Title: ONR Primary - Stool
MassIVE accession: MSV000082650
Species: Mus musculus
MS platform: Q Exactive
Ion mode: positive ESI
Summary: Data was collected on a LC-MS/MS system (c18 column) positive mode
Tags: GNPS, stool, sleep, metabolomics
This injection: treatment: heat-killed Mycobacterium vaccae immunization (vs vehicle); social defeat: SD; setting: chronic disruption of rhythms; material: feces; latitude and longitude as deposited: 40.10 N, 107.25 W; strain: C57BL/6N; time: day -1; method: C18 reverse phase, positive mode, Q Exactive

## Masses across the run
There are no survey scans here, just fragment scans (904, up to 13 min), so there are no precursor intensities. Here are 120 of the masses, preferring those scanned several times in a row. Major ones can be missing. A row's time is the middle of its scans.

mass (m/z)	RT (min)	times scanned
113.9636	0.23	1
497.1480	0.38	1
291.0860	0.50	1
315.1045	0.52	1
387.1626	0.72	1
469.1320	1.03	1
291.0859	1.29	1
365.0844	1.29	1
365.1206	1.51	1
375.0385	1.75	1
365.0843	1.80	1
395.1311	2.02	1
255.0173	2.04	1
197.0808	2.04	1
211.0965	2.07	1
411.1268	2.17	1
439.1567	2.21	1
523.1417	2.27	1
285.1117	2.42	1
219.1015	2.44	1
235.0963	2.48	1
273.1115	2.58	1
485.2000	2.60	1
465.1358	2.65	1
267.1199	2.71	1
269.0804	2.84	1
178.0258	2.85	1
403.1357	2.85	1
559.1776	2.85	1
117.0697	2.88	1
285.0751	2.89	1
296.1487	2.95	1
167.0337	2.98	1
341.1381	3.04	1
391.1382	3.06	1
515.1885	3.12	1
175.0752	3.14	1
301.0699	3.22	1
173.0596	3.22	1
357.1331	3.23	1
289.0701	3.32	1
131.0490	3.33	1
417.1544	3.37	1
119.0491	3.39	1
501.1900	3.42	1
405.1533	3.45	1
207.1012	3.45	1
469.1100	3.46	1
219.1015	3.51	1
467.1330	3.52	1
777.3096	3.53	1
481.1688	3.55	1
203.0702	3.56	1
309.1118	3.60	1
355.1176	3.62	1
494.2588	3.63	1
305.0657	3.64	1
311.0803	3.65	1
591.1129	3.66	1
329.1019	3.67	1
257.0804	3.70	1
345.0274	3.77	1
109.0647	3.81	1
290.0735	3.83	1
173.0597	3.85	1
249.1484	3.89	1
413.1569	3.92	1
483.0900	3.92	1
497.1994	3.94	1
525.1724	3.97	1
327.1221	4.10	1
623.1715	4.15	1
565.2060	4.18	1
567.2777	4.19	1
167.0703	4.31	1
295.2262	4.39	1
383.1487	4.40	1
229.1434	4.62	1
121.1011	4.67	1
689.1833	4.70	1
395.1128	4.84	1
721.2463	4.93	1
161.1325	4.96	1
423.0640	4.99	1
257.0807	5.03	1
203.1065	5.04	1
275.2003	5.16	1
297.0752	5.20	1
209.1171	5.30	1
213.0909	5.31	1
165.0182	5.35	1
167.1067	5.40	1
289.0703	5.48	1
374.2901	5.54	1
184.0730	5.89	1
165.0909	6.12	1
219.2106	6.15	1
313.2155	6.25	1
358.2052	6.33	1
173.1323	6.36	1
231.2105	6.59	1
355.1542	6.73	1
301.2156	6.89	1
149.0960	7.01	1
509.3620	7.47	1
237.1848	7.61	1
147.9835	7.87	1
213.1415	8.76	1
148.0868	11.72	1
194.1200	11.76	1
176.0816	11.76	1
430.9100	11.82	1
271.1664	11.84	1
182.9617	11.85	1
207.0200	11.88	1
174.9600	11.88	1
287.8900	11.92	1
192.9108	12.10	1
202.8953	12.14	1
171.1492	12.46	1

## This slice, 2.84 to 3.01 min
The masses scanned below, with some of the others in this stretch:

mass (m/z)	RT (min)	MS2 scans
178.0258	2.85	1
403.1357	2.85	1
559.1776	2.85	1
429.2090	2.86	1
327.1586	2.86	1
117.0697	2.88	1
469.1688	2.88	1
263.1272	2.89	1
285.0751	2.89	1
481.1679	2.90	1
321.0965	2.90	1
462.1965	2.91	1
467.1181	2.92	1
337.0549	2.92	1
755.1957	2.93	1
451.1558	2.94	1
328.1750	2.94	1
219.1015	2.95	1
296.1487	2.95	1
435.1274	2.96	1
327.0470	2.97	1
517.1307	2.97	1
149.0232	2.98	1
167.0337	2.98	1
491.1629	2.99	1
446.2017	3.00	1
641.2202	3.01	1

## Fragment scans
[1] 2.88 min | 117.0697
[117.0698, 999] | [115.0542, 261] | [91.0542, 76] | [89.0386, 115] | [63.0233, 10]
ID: Composition C9H9+; not identified further.

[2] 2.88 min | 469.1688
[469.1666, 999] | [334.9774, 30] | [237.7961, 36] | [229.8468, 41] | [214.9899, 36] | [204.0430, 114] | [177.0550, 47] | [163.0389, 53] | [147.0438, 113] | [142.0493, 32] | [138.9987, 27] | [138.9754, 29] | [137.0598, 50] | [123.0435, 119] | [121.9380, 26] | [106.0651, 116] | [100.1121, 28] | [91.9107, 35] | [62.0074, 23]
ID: By mass alone: 142.0493 C6H8NO3+, 137.0598 C8H9O2+, 106.0651 C7H8N+, 100.1121 C6H14N+. Candidate ion formulas, none certain: C21H26N4NaO7+, score 0.10.

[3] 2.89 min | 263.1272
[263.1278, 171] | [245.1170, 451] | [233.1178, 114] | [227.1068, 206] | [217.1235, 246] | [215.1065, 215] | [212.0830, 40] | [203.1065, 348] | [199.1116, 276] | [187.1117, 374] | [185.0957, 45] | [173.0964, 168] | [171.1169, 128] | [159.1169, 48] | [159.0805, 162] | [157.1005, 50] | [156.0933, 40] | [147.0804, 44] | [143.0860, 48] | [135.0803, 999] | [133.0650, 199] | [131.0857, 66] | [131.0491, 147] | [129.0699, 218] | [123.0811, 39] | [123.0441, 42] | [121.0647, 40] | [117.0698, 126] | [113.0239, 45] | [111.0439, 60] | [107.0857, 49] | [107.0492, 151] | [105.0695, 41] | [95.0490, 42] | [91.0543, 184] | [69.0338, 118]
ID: Composition C15H19O4+; not identified further.
Peak formulas, by exact mass: 69.0338 C4H5O+ (C11H14O3 lost); 91.0543 C7H7+ (C8H12O4 lost); 95.0490 C6H7O+ (C9H12O3 lost); 105.0695 C8H9+ (C7H10O4 lost); 107.0492 C7H7O+ (C8H12O3 lost); 107.0857 C8H11+ (C7H8O4 lost); 111.0439 C6H7O2+ (C9H12O2 lost); 113.0239 C5H5O3+ (C10H14O lost); 117.0698 C9H9+ (C6H10O4 lost); 123.0441 C7H7O2+ (C8H12O2 lost); 129.0699 C10H9+ (C5H10O4 lost); 131.0491 C9H7O+ (C6H12O3 lost); 131.0857 C10H11+ (C5H8O4 lost); 133.0650 C9H9O+ (C6H10O3 lost); 135.0803 C9H11O+ (C6H8O3 lost); 143.0860 C11H11+ (C4H8O4 lost); 147.0804 C10H11O+ (C5H8O3 lost); 157.1005 C12H13+ (C3H6O4 lost); 159.0805 C11H11O+ (C4H8O3 lost); 159.1169 C12H15+ (C3H4O4 lost); 171.1169 C13H15+ (C2H4O4 lost); 173.0964 C12H13O+ (C3H6O3 lost); 185.0957 C13H13O+ (C2H6O3 lost); 187.1117 C13H15O+ (C2H4O3 lost); 199.1116 C14H15O+ (CH2O2 + H2O lost); 203.1065 C13H15O2+ (C2H4O2 lost); 215.1065 C14H15O2+ (CH4O2 lost); 227.1068 C15H15O2+ (2 H2O lost); 233.1178 C14H17O3+ (CH2O lost); 245.1170 C15H17O3+ (H2O lost); 263.1278 C15H19O4+ (precursor)

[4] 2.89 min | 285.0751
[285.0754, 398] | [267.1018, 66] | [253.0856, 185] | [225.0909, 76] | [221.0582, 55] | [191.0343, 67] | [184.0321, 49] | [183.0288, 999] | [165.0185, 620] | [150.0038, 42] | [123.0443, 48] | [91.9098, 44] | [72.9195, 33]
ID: C16H13O5+; most likely C16H12O5 as [M+H]+. No structure assigned.
Peak formulas, by exact mass: 123.0443 C7H7O2+ (C9H6O3 lost); 165.0185 C8H5O4+ (C8H8O lost); 183.0288 C8H7O5+ (C8H6 lost); 191.0343 C10H7O4+ (C6H6O lost); 285.0754 C16H13O5+ (precursor)

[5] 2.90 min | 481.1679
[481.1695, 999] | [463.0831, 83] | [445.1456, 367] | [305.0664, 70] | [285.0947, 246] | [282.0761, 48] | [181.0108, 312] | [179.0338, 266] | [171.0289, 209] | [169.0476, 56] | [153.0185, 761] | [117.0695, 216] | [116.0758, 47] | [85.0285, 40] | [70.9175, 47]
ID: Candidate ion formulas, none certain: C21H30NaO11+, score 0.74. If right, neutral C21H30O11, [M+Na]+. Assuming C21H30NaO11+: fragments: 285.0947 C11H18NaO7+, 181.0108 C6H6NaO5+, 179.0338 C9H7O4+, 171.0289 C7H7O5+, 169.0476 C6H10NaO4+, 153.0185 C7H5O4+, 117.0695 C9H9+, 85.0285 C4H5O2+.

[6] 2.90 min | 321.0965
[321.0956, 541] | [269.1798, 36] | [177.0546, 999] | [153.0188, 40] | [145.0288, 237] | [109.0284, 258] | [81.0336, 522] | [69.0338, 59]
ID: Composition C16H17O7+; not identified further. Likely class: Cinnamic acids and derivatives.
Peak formulas, by exact mass: 69.0338 C4H5O+; 81.0336 C5H5O+; 109.0284 C6H5O2+; 145.0288 C9H5O2+ (C7H12O5 lost); 153.0188 C7H5O4+ (C9H12O3 lost); 177.0546 C10H9O3+ (C6H8O4 lost); 321.0956 C16H17O7+ (precursor)

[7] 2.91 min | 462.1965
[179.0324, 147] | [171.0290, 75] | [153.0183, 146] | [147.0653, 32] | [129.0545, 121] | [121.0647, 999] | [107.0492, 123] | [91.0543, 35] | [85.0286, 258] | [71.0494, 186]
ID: Best ion formula, uncertain: C20H32NO11+.
Ranked candidates: C=Cc1ccc(OC2OC(CO)C(OC3OC(CO)C(O)C(O)C3O)C(O)C2O)cc1 as [M+NH4]+, p=0.10; OCC1OC(OCC2OC(NCCc3ccc(O)cc3)C(O)C(O)C2O)C(O)C(O)C1O as [M+H]+, p=0.03; none of these, p=0.87
Peak formulas, by exact mass: 71.0494 C4H7O+; 85.0286 C4H5O2+; 107.0492 C7H7O+; 121.0647 C8H9O+; 129.0545 C6H9O3+; 153.0183 C7H5O4+; 171.0290 C7H7O5+

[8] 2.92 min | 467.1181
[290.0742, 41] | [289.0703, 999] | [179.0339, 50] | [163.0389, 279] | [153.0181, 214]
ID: Best ion formula, uncertain: C21H23O12+.
Peak formulas, by exact mass: 153.0181 C7H5O4+; 163.0389 C9H7O3+; 179.0339 C9H7O4+; 289.0703 C15H13O6+ (C6H10O6 lost)

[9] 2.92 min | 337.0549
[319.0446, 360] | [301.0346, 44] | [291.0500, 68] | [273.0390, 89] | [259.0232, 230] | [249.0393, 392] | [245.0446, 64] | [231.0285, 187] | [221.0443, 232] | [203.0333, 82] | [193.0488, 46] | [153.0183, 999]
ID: Composition C15H13O9+; not identified further.
Peak formulas, by exact mass: 153.0183 C7H5O4+ (C8H8O5 lost); 193.0488 C10H9O4+ (C5H4O5 lost); 203.0333 C11H7O4+ (C4H6O5 lost); 221.0443 C11H9O5+ (C4H4O4 lost); 231.0285 C12H7O5+ (C3H6O4 lost); 245.0446 C13H9O5+ (C2H4O4 lost); 249.0393 C12H9O6+ (C3H4O3 lost); 259.0232 C13H7O6+ (C2H6O3 lost); 273.0390 C14H9O6+ (CH2O2 + H2O lost); 291.0500 C14H11O7+ (CH2O2 lost); 301.0346 C15H9O7+ (2 H2O lost); 319.0446 C15H11O8+ (H2O lost)

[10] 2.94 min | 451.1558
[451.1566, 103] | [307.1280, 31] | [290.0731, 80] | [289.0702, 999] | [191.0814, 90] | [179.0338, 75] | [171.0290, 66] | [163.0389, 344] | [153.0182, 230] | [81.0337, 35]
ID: Best ion formula, uncertain: C20H28NaO10+. Another ion of the same compound would help confirm this.

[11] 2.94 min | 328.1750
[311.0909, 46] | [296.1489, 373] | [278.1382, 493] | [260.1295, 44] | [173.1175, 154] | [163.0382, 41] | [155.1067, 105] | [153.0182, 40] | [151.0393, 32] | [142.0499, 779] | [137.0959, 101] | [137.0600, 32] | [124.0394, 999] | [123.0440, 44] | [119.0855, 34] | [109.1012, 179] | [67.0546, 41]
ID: C16H26NO6+; most likely C16H25NO6 as [M+H]+. No structure assigned.
Peak formulas, by exact mass: 67.0546 C5H7+; 109.1012 C8H13+; 123.0440 C7H7O2+; 124.0394 C6H6NO2+; 137.0959 C9H13O+ (C7H13NO5 lost); 142.0499 C6H8NO3+ (C10H18O3 lost); 155.1067 C9H15O2+ (C7H11NO4 lost); 163.0382 C9H7O3+; 173.1175 C9H17O3+ (C7H9NO3 lost); 278.1382 C15H20NO4+; 296.1489 C15H22NO5+ (CH4O lost)

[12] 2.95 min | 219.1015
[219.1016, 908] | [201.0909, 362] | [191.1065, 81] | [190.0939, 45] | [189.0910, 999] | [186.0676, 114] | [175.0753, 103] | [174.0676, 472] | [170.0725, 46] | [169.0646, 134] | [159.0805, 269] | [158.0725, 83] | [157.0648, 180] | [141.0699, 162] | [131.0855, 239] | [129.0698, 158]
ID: Composition C13H15O3+; not identified further.
Peak formulas, by exact mass: 129.0698 C10H9+ (C3H6O3 lost); 131.0855 C10H11+ (C3H4O3 lost); 141.0699 C11H9+ (C2H6O3 lost); 157.0648 C11H9O+ (C2H6O2 lost); 159.0805 C11H11O+ (C2H4O2 lost); 169.0646 C12H9O+; 174.0676 C11H10O2+•; 175.0753 C11H11O2+ (C2H4O lost); 186.0676 C12H10O2+•; 189.0910 C12H13O2+ (CH2O lost); 191.1065 C12H15O2+ (CO lost); 201.0909 C13H13O2+ (H2O lost); 219.1016 C13H15O3+ (precursor)

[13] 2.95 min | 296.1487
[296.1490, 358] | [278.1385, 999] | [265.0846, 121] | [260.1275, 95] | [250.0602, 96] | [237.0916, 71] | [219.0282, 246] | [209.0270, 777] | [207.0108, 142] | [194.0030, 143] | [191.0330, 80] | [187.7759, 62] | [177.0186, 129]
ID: Best ion formula, uncertain: C15H22NO5+.

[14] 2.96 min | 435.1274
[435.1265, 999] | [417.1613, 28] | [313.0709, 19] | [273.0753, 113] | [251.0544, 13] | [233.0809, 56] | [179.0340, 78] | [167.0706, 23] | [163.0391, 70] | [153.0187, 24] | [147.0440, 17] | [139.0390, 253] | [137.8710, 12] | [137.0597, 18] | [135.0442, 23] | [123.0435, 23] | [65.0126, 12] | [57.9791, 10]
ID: C21H23O10+; most likely C21H22O10 as [M+H]+. No structure assigned. Likely class: Flavonoids.
Peak formulas, by exact mass: 123.0435 C7H7O2+; 135.0442 C8H7O2+; 137.0597 C8H9O2+; 139.0390 C7H7O3+; 147.0440 C9H7O2+; 153.0187 C7H5O4+; 163.0391 C9H7O3+; 167.0706 C9H11O3+; 179.0340 C9H7O4+; 233.0809 C13H13O4+; 251.0544 C12H11O6+ (C9H12O4 lost); 273.0753 C15H13O5+ (C6H10O5 lost); 313.0709 C17H13O6+ (C4H10O4 lost); 435.1265 C21H23O10+ (precursor)

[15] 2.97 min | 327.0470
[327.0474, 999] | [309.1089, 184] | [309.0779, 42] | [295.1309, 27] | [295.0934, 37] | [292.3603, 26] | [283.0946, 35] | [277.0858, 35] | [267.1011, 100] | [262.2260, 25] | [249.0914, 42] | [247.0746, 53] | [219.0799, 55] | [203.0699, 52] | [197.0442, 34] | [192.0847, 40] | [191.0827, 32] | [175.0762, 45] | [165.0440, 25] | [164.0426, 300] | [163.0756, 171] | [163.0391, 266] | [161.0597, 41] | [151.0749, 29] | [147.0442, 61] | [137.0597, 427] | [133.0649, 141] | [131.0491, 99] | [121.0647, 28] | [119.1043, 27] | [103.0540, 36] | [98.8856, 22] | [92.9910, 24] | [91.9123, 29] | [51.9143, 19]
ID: Best ion formula, uncertain: C15H12NaO7+.
Peak formulas, by exact mass: 103.0540 C8H7+; 121.0647 C8H9O+; 131.0491 C9H7O+ (C6H5NaO6 lost); 133.0649 C9H9O+ (C6H3NaO6 lost); 137.0597 C8H9O2+ (C7H3NaO5 lost); 147.0442 C9H7O2+ (C6H5NaO5 lost); 161.0597 C10H9O2+ (C5H3NaO5 lost); 163.0391 C9H7O3+ (C6H5NaO4 lost); 175.0762 C11H11O2+ (C4HNaO5 lost); 197.0442 C9H9O5+ (C6H3NaO2 lost); 203.0699 C12H11O3+ (C3HNaO4 lost); 327.0474 C15H12NaO7+ (precursor)

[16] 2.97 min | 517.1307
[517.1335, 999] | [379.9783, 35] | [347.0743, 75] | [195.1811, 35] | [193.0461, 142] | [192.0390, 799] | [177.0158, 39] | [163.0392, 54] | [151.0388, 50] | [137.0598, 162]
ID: C23H26NaO12+; most likely C23H26O12 as [M+Na]+. No structure assigned.
Peak formulas, by exact mass: 137.0598 C8H9O2+; 151.0388 C8H7O3+; 163.0392 C9H7O3+; 177.0158 C7H6NaO4+; 192.0390 C8H9NaO4+•; 193.0461 C8H10NaO4+; 347.0743 C15H16NaO8+ (C8H10O4 lost); 517.1335 C23H26NaO12+ (precursor)

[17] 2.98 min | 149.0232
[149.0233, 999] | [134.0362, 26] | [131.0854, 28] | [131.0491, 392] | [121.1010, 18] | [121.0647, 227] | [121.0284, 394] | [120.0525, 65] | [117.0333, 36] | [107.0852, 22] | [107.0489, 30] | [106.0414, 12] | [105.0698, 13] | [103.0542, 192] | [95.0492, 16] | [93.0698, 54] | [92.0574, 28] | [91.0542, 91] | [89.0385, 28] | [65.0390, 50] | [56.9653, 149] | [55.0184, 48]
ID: Best ion formula, uncertain: C8H5O3+.

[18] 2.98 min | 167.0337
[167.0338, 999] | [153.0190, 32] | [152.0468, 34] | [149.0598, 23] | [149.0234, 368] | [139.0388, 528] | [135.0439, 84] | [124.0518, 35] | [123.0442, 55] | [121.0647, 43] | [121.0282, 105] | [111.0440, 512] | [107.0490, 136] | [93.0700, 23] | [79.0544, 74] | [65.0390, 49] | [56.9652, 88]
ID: Composition C8H7O4+; not identified further.
Peak formulas, by exact mass: 65.0390 C5H5+ (C3H2O4 lost); 79.0544 C6H7+ (C2O4 lost); 111.0440 C6H7O2+ (C2O2 lost); 121.0282 C7H5O2+ (CH2O2 lost); 123.0442 C7H7O2+ (CO2 lost); 139.0388 C7H7O3+ (CO lost); 149.0234 C8H5O3+ (H2O lost); 153.0190 C7H5O4+ (CH2 lost); 167.0338 C8H7O4+ (precursor)

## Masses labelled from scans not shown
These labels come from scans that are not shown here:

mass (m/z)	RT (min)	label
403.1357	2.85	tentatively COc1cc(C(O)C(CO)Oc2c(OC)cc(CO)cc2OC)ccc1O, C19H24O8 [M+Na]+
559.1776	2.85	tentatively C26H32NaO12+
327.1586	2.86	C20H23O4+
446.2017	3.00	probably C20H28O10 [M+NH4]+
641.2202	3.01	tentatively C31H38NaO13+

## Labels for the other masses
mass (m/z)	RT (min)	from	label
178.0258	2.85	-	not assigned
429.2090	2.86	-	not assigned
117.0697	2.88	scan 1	probably C9H9+
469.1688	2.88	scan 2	not assigned
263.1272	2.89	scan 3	C15H19O4+
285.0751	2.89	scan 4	probably C16H12O5 [M+H]+
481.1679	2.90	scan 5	not assigned
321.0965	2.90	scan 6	C16H17O7+
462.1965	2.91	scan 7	tentatively C20H32NO11+
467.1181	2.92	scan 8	tentatively C21H23O12+
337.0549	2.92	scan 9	C15H13O9+
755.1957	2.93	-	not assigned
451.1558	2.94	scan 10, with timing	probably [M+Na]+ of the molecule that gives 446.2017 (C20H28O10)
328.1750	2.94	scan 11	probably C16H25NO6 [M+H]+
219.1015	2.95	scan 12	C13H15O3+
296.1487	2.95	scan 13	tentatively C15H22NO5+
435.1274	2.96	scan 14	probably C21H22O10 [M+H]+
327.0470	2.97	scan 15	tentatively C15H12NaO7+
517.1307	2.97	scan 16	probably C23H26O12 [M+Na]+
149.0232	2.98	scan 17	tentatively C8H5O3+
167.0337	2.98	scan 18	C8H7O4+
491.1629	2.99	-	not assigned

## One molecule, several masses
- At 3.00 min, 2 masses probably come from one molecule, C20H28O10: 446.2017 [M+NH4]+ and 451.1558 [M+Na]+.